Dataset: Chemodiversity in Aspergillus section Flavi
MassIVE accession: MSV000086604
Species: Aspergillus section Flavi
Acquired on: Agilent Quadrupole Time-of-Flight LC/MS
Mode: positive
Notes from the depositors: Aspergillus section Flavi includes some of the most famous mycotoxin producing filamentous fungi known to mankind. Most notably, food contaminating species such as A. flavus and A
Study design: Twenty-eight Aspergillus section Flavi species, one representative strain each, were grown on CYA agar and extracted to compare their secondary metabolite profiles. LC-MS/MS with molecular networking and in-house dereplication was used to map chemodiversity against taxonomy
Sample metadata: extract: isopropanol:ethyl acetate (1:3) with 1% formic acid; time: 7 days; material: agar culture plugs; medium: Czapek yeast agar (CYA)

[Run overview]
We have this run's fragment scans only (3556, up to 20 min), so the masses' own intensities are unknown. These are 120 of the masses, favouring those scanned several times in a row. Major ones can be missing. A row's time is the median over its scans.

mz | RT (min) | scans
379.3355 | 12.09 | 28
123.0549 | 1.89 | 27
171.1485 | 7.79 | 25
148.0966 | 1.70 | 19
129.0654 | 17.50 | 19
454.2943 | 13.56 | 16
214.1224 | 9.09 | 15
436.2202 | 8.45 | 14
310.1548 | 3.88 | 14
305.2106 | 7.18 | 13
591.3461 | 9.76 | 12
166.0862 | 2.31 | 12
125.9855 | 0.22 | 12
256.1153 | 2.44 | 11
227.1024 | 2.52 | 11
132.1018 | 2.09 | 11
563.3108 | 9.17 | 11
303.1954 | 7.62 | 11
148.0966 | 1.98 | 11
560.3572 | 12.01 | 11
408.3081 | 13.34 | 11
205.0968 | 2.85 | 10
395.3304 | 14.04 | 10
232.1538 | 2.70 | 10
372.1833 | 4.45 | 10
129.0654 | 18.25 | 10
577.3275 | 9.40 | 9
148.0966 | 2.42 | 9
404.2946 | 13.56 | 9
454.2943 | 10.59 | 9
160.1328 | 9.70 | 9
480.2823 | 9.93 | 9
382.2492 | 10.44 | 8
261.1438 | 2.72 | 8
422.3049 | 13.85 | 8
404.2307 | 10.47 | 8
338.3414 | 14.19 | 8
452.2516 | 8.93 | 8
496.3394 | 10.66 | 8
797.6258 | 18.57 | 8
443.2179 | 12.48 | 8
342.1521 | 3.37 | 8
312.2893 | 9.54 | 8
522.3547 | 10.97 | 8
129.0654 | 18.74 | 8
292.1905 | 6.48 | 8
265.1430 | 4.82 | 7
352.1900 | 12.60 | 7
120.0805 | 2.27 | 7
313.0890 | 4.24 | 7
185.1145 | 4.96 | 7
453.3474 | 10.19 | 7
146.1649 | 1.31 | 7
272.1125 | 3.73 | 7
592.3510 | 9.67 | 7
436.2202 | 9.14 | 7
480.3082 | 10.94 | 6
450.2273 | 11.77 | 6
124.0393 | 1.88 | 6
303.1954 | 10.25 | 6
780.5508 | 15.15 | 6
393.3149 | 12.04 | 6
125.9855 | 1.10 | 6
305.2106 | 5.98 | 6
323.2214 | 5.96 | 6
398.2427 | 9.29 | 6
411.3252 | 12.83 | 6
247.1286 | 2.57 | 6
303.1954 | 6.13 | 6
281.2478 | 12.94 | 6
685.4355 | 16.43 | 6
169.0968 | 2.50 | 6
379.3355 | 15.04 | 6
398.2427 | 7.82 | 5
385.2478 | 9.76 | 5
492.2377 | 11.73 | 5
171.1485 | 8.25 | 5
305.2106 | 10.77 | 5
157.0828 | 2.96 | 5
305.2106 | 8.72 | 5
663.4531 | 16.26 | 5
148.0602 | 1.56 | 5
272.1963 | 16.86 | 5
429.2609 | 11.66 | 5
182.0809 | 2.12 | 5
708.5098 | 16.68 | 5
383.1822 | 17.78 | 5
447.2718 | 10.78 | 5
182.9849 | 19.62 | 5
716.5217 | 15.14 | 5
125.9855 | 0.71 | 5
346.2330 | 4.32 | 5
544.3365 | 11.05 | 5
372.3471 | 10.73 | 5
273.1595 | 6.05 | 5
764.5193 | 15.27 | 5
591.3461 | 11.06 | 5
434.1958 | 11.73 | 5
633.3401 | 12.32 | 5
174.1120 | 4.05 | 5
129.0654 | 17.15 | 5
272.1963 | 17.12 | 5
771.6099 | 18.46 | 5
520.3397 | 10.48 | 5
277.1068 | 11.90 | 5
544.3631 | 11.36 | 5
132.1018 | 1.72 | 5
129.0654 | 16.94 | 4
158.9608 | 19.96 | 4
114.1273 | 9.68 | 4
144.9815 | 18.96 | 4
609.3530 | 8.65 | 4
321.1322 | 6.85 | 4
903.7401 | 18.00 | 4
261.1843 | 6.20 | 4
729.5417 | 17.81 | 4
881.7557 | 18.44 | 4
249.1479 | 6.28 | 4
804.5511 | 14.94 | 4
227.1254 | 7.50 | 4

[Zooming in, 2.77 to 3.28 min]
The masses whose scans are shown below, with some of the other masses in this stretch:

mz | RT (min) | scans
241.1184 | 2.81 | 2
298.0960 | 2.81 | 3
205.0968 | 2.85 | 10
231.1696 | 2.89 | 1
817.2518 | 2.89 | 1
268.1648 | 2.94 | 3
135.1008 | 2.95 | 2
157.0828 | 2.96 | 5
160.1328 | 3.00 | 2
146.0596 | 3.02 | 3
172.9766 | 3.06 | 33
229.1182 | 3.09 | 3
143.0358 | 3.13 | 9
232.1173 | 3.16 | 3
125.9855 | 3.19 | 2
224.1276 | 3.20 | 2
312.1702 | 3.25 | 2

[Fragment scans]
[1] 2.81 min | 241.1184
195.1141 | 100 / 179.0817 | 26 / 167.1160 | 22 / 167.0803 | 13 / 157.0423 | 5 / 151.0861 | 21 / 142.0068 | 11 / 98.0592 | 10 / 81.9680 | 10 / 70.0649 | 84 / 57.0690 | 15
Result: Ion formula probably C11H17N2O4+. Confidence 0.75.
Assigned peaks:
- 57.0690 C4H9+ (C7H8N2O4 lost)
- 70.0649 C4H8N+ (C7H9NO4 lost)
- 98.0592 C5H8NO+ (C6H9NO3 lost)
- 151.0861 C8H11N2O+ (C3H6O3 lost)
- 167.0803 C8H11N2O2+ (C3H6O2 lost)
- 179.0817 C9H11N2O2+ (C2H6O2 lost)

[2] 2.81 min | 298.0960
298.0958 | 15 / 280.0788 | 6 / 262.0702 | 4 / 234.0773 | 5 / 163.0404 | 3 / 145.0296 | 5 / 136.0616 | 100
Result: C11H15N5O3S, seen as [M+H]+; assigned to 5'-methylthioadenosine, CSCC1OC(n2cnc3c(N)ncnc32)C(O)C1O. Confidence 0.94.
Assigned peaks:
- 136.0616 C5H6N5+ protonated adenine
- 298.0958 C11H16N5O3S+ (precursor)
Ranked candidates for C11H15N5O3S [M+H]+:
- 5'-methylthioadenosine, CSCC1OC(n2cnc3c(N)ncnc32)C(O)C1O (0.94)
- not listed (0.06)

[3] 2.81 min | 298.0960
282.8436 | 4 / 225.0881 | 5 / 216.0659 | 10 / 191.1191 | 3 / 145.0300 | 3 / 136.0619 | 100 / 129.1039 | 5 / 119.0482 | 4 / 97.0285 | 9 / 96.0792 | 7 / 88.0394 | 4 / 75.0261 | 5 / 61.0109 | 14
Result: Level 3: C11H15N5O3S | [M+H]+ | 5'-methylthioadenosine or isomer | CSCC1OC(n2cnc3c(N)ncnc32)C(O)C1O.
Assigned peaks:
- 61.0109 C2H5S+
- 75.0261 C3H7S+
- 97.0285 C5H5O2+
- 136.0619 C5H6N5+ (C6H10O3S lost)

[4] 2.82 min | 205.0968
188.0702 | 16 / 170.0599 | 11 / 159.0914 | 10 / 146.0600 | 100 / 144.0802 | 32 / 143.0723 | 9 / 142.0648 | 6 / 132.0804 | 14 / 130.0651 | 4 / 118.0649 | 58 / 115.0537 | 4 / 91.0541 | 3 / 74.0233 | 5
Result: Tryptophan, C11H12N2O2, [M+H]+, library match (level 2). SMILES NC(Cc1c[nH]c2ccccc12)C(=O)O.
Assigned peaks:
- 74.0233 C2H4NO2+ (C9H9N lost)
- 91.0541 C7H7+ (C4H6N2O2 lost)
- 115.0537 C9H7+ (C2H6N2O2 lost)
- 118.0649 C8H8N+ (*c1c[nH]c2ccccc12)
- 130.0651 C9H8N+ indolylmethyl (quinolinium)
- 132.0804 C9H10N+ (*Cc1c[nH]c2ccccc12)
- 142.0648 C10H8N+ (CH5NO2 lost)
- 144.0802 C10H10N+ (CH3NO2 lost)
- 146.0600 C9H8NO+ (C2H5NO lost)
- 159.0914 C10H11N2+ tryptophan immonium
- 170.0599 C11H8NO+ (H2O + NH3 lost)
- 188.0702 C11H10NO2+ (NH3 lost)

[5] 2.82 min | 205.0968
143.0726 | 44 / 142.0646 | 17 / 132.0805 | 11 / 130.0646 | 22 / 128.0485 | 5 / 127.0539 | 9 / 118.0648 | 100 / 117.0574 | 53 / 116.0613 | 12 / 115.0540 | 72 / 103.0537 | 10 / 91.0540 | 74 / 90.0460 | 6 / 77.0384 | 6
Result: Putatively Tryptophan (C11H12N2O2, [M+H]+): NC(Cc1c[nH]c2ccccc12)C(=O)O A positional isomer or stereoisomer could give the same spectrum.
Assigned peaks:
- 91.0540 C7H7+ (C4H6N2O2 lost)
- 103.0537 C8H7+ (C3H6N2O2 lost)
- 115.0540 C9H7+ (C2H6N2O2 lost)
- 116.0613 C9H8+•
- 117.0574 C8H7N+•
- 118.0648 C8H8N+ (*c1c[nH]c2ccccc12)
- 127.0539 C10H7+ (CH6N2O2 lost)
- 128.0485 C9H6N+ (C2H7NO2 lost)
- 130.0646 C9H8N+ indolylmethyl (quinolinium)
- 132.0805 C9H10N+ (*Cc1c[nH]c2ccccc12)
- 142.0646 C10H8N+ (CH5NO2 lost)
- 143.0726 C10H9N+•

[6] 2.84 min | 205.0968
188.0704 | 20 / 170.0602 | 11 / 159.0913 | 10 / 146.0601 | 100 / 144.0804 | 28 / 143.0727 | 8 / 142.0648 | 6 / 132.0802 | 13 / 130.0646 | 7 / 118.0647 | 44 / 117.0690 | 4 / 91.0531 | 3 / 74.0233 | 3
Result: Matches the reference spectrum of Tryptophan. Formula C11H12N2O2, ion [M+H]+, structure NC(Cc1c[nH]c2ccccc12)C(=O)O.
Assigned peaks:
- 74.0233 C2H4NO2+ (C9H9N lost)
- 91.0531 C7H7+ (C4H6N2O2 lost)
- 117.0690 C9H9+ (C2H4N2O2 lost)
- 118.0647 C8H8N+ (*c1c[nH]c2ccccc12)
- 130.0646 C9H8N+ indolylmethyl (quinolinium)
- 132.0802 C9H10N+ (*Cc1c[nH]c2ccccc12)
- 142.0648 C10H8N+ (CH5NO2 lost)
- 144.0804 C10H10N+ (CH3NO2 lost)
- 146.0601 C9H8NO+ (C2H5NO lost)
- 159.0913 C10H11N2+ tryptophan immonium
- 170.0602 C11H8NO+ (H2O + NH3 lost)
- 188.0704 C11H10NO2+ (NH3 lost)

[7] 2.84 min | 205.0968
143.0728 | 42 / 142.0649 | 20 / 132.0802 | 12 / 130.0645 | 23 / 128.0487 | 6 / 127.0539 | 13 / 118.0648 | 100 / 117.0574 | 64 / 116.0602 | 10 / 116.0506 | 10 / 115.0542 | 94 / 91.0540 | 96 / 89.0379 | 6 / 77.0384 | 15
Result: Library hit: Tryptophan; C11H12N2O2; [M+H]+; NC(Cc1c[nH]c2ccccc12)C(=O)O.
Assigned peaks:
- 77.0384 C6H5+ phenyl
- 89.0379 C7H5+ (C4H8N2O2 lost)
- 91.0540 C7H7+ (C4H6N2O2 lost)
- 115.0542 C9H7+ (C2H6N2O2 lost)
- 117.0574 C8H7N+•
- 118.0648 C8H8N+ (*c1c[nH]c2ccccc12)
- 127.0539 C10H7+ (CH6N2O2 lost)
- 128.0487 C9H6N+ (C2H7NO2 lost)
- 130.0645 C9H8N+ indolylmethyl (quinolinium)
- 132.0802 C9H10N+ (*Cc1c[nH]c2ccccc12)
- 142.0649 C10H8N+ (CH5NO2 lost)
- 143.0728 C10H9N+•

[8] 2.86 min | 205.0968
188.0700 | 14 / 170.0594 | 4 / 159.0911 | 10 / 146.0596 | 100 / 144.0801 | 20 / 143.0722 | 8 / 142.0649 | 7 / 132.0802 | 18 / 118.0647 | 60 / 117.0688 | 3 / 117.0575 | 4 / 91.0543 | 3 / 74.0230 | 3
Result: [M+H]+ of Tryptophan (C11H12N2O2); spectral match. NC(Cc1c[nH]c2ccccc12)C(=O)O.
Assigned peaks:
- 74.0230 C2H4NO2+ (C9H9N lost)
- 91.0543 C7H7+ (C4H6N2O2 lost)
- 117.0688 C9H9+ (C2H4N2O2 lost)
- 118.0647 C8H8N+ (*c1c[nH]c2ccccc12)
- 132.0802 C9H10N+ (*Cc1c[nH]c2ccccc12)
- 142.0649 C10H8N+ (CH5NO2 lost)
- 144.0801 C10H10N+ (CH3NO2 lost)
- 146.0596 C9H8NO+ (C2H5NO lost)
- 159.0911 C10H11N2+ tryptophan immonium
- 170.0594 C11H8NO+ (H2O + NH3 lost)
- 188.0700 C11H10NO2+ (NH3 lost)

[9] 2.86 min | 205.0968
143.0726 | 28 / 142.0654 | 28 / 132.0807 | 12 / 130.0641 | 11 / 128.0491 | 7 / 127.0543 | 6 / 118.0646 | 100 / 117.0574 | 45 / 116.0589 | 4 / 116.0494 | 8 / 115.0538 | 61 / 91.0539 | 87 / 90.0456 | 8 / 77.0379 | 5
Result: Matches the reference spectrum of Tryptophan. Formula C11H12N2O2, ion [M+H]+, structure NC(Cc1c[nH]c2ccccc12)C(=O)O.
Assigned peaks:
- 91.0539 C7H7+ (C4H6N2O2 lost)
- 115.0538 C9H7+ (C2H6N2O2 lost)
- 116.0494 C8H6N+ (*c1c[nH]c2ccccc12)
- 117.0574 C8H7N+•
- 118.0646 C8H8N+ (*c1c[nH]c2ccccc12)
- 127.0543 C10H7+ (CH6N2O2 lost)
- 128.0491 C9H6N+ (C2H7NO2 lost)
- 130.0641 C9H8N+ indolylmethyl (quinolinium)
- 132.0807 C9H10N+ (*Cc1c[nH]c2ccccc12)
- 142.0654 C10H8N+ (CH5NO2 lost)
- 143.0726 C10H9N+•

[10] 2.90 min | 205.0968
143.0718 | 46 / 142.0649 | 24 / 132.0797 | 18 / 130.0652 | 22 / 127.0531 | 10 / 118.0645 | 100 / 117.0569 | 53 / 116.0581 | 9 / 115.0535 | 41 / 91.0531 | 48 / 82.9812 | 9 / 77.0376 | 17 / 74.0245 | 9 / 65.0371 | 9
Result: Ion C11H13N2O2+, likely [M+H]+ of C11H12N2O2; structure open. Confidence 0.95.
Assigned peaks:
- 74.0245 C2H4NO2+ (C9H9N lost)
- 77.0376 C6H5+ (C5H8N2O2 lost)
- 91.0531 C7H7+ (C4H6N2O2 lost)
- 115.0535 C9H7+ (C2H6N2O2 lost)
- 117.0569 C8H7N+•
- 118.0645 C8H8N+ (C3H5NO2 lost)
- 127.0531 C10H7+ (CH6N2O2 lost)
- 130.0652 C9H8N+ (C2H5NO2 lost)
- 132.0797 C9H10N+ (C2H3NO2 lost)
- 142.0649 C10H8N+ (CH5NO2 lost)
- 143.0718 C10H9N+•

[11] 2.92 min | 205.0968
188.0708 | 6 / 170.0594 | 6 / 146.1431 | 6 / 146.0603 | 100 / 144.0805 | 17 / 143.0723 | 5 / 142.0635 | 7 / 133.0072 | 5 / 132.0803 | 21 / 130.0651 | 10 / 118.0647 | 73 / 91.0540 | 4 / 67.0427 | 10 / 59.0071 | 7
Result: Level 2: Tryptophan | C11H12N2O2 | [M+H]+ | NC(Cc1c[nH]c2ccccc12)C(=O)O.
Assigned peaks:
- 91.0540 C7H7+ (C4H6N2O2 lost)
- 118.0647 C8H8N+ (*c1c[nH]c2ccccc12)
- 130.0651 C9H8N+ indolylmethyl (quinolinium)
- 132.0803 C9H10N+ (*Cc1c[nH]c2ccccc12)
- 144.0805 C10H10N+ (CH3NO2 lost)
- 146.0603 C9H8NO+ (C2H5NO lost)
- 170.0594 C11H8NO+ (H2O + NH3 lost)
- 188.0708 C11H10NO2+ (NH3 lost)

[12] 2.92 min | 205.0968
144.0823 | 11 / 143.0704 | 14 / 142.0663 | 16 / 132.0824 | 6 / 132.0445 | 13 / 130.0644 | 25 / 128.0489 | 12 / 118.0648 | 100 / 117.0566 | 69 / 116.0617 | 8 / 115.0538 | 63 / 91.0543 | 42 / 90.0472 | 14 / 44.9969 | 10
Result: Ion C11H13N2O2+, likely [M+H]+ of C11H12N2O2; structure open. Confidence 0.96.
Assigned peaks:
- 44.9969 CHO2+ (C10H12N2 lost)
- 90.0472 C7H6+•
- 91.0543 C7H7+ (C4H6N2O2 lost)
- 115.0538 C9H7+ (C2H6N2O2 lost)
- 117.0566 C8H7N+•
- 118.0648 C8H8N+ (C3H5NO2 lost)
- 128.0489 C9H6N+ (C2H7NO2 lost)
- 130.0644 C9H8N+ (C2H5NO2 lost)
- 132.0445 C8H6NO+ (C3H7NO lost)

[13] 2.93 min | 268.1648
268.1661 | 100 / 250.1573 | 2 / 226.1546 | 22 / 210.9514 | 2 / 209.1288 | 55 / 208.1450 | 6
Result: Ion C13H22N3O3+, likely [M+H]+ of C13H21N3O3; structure open. Confidence 0.93. Likely class: Carboxylic acids and derivatives.
Assigned peaks:
- 209.1288 C11H17N2O2+ (C2H5NO lost)
- 226.1546 C11H20N3O2+ (C2H2O lost)
- 268.1661 C13H22N3O3+ (precursor)
Ranked candidates for C13H21N3O3 [M+H]+:
- CC(=O)NCCCCC1NC(=O)C2CCCN2C1=O (in silico) (0.21)
- not listed (0.79)

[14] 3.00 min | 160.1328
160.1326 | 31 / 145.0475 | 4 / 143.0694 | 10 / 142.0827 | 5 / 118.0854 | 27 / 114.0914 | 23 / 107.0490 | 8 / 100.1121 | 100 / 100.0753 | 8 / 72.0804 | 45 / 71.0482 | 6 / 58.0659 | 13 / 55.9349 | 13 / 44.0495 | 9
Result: The ion is C8H18NO2+. Confidence 0.99.
Assigned peaks:
- 44.0495 C2H6N+ (C6H12O2 lost)
- 58.0659 C3H8N+ (C5H10O2 lost)
- 71.0482 C4H7O+ (C4H11NO lost)
- 72.0804 C4H10N+ (C4H8O2 lost)
- 100.0753 C5H10NO+ (C3H8O lost)
- 100.1121 C6H14N+ (C2H4O2 lost)
- 114.0914 C6H12NO+ (C2H6O lost)
- 118.0854 C5H12NO2+ (C3H6 lost)
- 160.1326 C8H18NO2+ (precursor)

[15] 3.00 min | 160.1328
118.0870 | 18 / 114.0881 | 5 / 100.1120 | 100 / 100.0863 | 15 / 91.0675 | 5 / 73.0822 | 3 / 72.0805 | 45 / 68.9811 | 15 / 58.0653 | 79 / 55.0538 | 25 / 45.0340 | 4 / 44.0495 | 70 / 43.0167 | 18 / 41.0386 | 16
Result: The ion is C8H18NO2+. Confidence 0.99.
Assigned peaks:
- 41.0386 C3H5+ (C5H13NO2 lost)
- 44.0495 C2H6N+ (C6H12O2 lost)
- 55.0538 C4H7+ (C4H11NO2 lost)
- 58.0653 C3H8N+ (C5H10O2 lost)
- 72.0805 C4H10N+ (C4H8O2 lost)
- 100.1120 C6H14N+ (C2H4O2 lost)

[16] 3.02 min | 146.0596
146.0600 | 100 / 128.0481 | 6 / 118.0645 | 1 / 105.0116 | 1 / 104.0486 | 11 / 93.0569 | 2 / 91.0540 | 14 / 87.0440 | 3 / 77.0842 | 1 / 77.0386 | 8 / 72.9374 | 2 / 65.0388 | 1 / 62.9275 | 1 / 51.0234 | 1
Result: The ion is C9H8NO+. Confidence 1.00.
Assigned peaks:
- 51.0234 C4H3+ (C5H5NO lost)
- 65.0388 C5H5+ (C4H3NO lost)
- 77.0386 C6H5+ (C3H3NO lost)
- 91.0540 C7H7+ (C2HNO lost)
- 104.0486 C7H6N+ (C2H2O lost)
- 118.0645 C8H8N+ (CO lost)
- 146.0600 C9H8NO+ (precursor)

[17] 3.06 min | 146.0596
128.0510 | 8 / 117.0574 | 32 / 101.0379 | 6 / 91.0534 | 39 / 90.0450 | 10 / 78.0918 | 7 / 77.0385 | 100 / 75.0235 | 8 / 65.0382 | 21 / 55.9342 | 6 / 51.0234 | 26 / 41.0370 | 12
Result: The ion is C9H8NO+. Confidence 1.00.
Assigned peaks:
- 51.0234 C4H3+ (C5H5NO lost)
- 65.0382 C5H5+ (C4H3NO lost)
- 77.0385 C6H5+ (C3H3NO lost)
- 91.0534 C7H7+ (C2HNO lost)
- 101.0379 C8H5+ (CH3NO lost)
- 117.0574 C8H7N+•

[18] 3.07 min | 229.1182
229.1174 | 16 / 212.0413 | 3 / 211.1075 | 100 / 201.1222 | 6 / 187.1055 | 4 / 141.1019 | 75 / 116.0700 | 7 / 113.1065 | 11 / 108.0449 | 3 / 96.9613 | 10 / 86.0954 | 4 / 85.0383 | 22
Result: Ion C10H17N2O4+, likely [M+H]+ of C10H16N2O4; structure open. Confidence 0.97. Likely class: Carboxylic acids and derivatives.
Assigned peaks:
- 113.1065 C6H13N2+ (C4H4O4 lost)
- 116.0700 C5H10NO2+ (C5H7NO2 lost)
- 141.1019 C7H13N2O+ (C3H4O3 lost)
- 201.1222 C9H17N2O3+ (CO lost)
- 211.1075 C10H15N2O3+ (H2O lost)
- 229.1174 C10H17N2O4+ (precursor)
Ranked candidates for C10H16N2O4 [M+H]+:
- CC(C)CC1NC(=O)C(CC(=O)O)NC1=O (0.21)
- 2-(5-butan-2-yl-3,6-dioxopiperazin-2-yl)acetic acid, CCC(C)C1NC(=O)C(CC(=O)O)NC1=O (in silico) (0.04)
- not listed (0.75)

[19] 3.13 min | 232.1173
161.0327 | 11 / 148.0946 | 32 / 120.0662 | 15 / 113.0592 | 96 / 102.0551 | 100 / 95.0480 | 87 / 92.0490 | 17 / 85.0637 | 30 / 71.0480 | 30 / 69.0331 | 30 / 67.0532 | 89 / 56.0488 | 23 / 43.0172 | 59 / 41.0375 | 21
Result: Ion C10H18NO5+, likely [M+H]+ of C10H17NO5; structure open. This scan alone may not settle the call. Confidence 0.87.
Assigned peaks:
- 41.0375 C3H5+ (C7H13NO5 lost)
- 43.0172 C2H3O+ (C8H15NO4 lost)
- 56.0488 C3H6N+ (C7H12O5 lost)
- 67.0532 C5H7+ (C5H11NO5 lost)
- 69.0331 C4H5O+ (C6H13NO4 lost)
- 71.0480 C4H7O+ (C6H11NO4 lost)
- 85.0637 C5H9O+ (C5H9NO4 lost)
- 92.0490 C6H6N+
- 95.0480 C6H7O+ (C4H11NO4 lost)
- 102.0551 C4H8NO2+ (C6H10O3 lost)
- 113.0592 C6H9O2+ (C4H9NO3 lost)
- 120.0662 C4H10NO3+ (C6H8O2 lost)
Ranked candidates for C10H17NO5 [M+H]+:
- CC(=CC(=O)N(O)CCCC(=O)O)CCO (in silico) (0.19)
- not listed (0.81)

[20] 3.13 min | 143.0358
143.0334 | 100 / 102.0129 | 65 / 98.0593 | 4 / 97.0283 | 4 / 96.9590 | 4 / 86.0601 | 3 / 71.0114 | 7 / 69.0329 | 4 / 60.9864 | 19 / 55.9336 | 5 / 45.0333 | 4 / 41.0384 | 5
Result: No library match. Formula: undetermined. Small ions: 41.0384 C3H5+.

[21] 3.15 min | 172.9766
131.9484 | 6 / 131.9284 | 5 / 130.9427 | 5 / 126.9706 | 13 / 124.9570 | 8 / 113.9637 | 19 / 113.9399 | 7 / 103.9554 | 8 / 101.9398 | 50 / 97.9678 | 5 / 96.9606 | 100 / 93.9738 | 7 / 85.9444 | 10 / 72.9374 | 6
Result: Reads as inorganic or metal-containing ion. Confidence 0.80.

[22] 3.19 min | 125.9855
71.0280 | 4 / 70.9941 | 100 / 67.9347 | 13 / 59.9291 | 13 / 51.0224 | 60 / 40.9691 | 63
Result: Reads as inorganic or metal-containing ion. This scan alone may not settle the call. Confidence 0.62.

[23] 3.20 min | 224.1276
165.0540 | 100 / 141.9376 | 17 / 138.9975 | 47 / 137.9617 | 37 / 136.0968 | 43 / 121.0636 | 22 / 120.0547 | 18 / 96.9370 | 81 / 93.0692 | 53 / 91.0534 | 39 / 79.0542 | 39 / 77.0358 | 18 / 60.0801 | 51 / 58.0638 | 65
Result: The ion is C12H18NO3+. Confidence 0.97.
Assigned peaks:
- 60.0801 C3H10N+ (C9H8O3 lost)
- 79.0542 C6H7+ (C6H11NO3 lost)
- 91.0534 C7H7+ (C5H11NO3 lost)
- 93.0692 C7H9+ (C5H9NO3 lost)
- 121.0636 C8H9O+ (C4H9NO2 lost)
- 136.0968 C5H14NO3+ (C7H4 lost)
- 165.0540 C9H9O3+ (C3H9N lost)

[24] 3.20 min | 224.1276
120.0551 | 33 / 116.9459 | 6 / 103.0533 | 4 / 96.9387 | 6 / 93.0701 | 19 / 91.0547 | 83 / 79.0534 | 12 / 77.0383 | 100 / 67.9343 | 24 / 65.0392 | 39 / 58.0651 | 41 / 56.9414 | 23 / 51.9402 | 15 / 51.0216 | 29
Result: The ion is C12H18NO3+. Confidence 1.00.
Assigned peaks:
- 58.0651 C3H8N+ (C9H10O3 lost)
- 65.0392 C5H5+ (C7H13NO3 lost)
- 77.0383 C6H5+ (C6H13NO3 lost)
- 79.0534 C6H7+ (C6H11NO3 lost)
- 91.0547 C7H7+ (C5H11NO3 lost)
- 93.0701 C7H9+ (C5H9NO3 lost)

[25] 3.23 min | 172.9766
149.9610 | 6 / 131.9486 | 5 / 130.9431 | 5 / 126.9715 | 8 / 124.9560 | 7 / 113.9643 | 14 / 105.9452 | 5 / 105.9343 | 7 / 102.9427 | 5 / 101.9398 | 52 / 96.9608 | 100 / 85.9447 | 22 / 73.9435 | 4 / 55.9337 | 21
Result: Reads as inorganic or metal-containing ion. Confidence 0.80.

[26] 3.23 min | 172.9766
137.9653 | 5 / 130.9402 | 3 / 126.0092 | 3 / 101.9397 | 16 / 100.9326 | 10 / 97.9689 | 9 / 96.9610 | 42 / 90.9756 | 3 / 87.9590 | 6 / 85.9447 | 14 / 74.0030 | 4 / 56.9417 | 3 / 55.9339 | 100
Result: Reads as inorganic or metal-containing ion. Confidence 0.80.

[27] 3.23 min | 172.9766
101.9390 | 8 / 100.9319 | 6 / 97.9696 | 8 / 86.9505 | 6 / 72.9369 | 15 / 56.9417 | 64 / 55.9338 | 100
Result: Reads as inorganic or metal-containing ion. Confidence 0.80.

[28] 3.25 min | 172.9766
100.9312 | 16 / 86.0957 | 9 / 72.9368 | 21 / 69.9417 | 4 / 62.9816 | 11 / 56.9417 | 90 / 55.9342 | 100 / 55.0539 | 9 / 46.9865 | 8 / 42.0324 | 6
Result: Reads as inorganic or metal-containing ion. Confidence 0.80.

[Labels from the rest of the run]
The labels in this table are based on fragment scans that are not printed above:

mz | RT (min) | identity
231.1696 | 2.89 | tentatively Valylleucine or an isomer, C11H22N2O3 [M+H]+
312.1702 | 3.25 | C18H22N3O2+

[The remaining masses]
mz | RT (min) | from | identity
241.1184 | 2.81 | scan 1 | tentatively C11H17N2O4+
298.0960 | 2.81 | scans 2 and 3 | 5'-methylthioadenosine, C11H15N5O3S [M+H]+
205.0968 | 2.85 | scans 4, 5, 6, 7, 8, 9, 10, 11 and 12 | putatively Tryptophan, C11H12N2O2 [M+H]+
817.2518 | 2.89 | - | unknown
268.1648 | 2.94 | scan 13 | probably C13H21N3O3 [M+H]+
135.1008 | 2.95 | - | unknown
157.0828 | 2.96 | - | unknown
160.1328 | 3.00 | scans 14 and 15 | C8H18NO2+
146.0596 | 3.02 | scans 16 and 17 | C9H8NO+
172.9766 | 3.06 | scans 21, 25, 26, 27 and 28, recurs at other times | probably an inorganic or metal-containing ion (perhaps background, or a peak's tail)
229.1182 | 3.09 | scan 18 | probably C10H16N2O4 [M+H]+
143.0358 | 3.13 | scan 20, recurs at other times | unknown (perhaps background, or a peak's tail)
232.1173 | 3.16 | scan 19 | probably C10H17NO5 [M+H]+
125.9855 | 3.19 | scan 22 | probably an inorganic or metal-containing ion
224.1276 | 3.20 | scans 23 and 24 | C12H18NO3+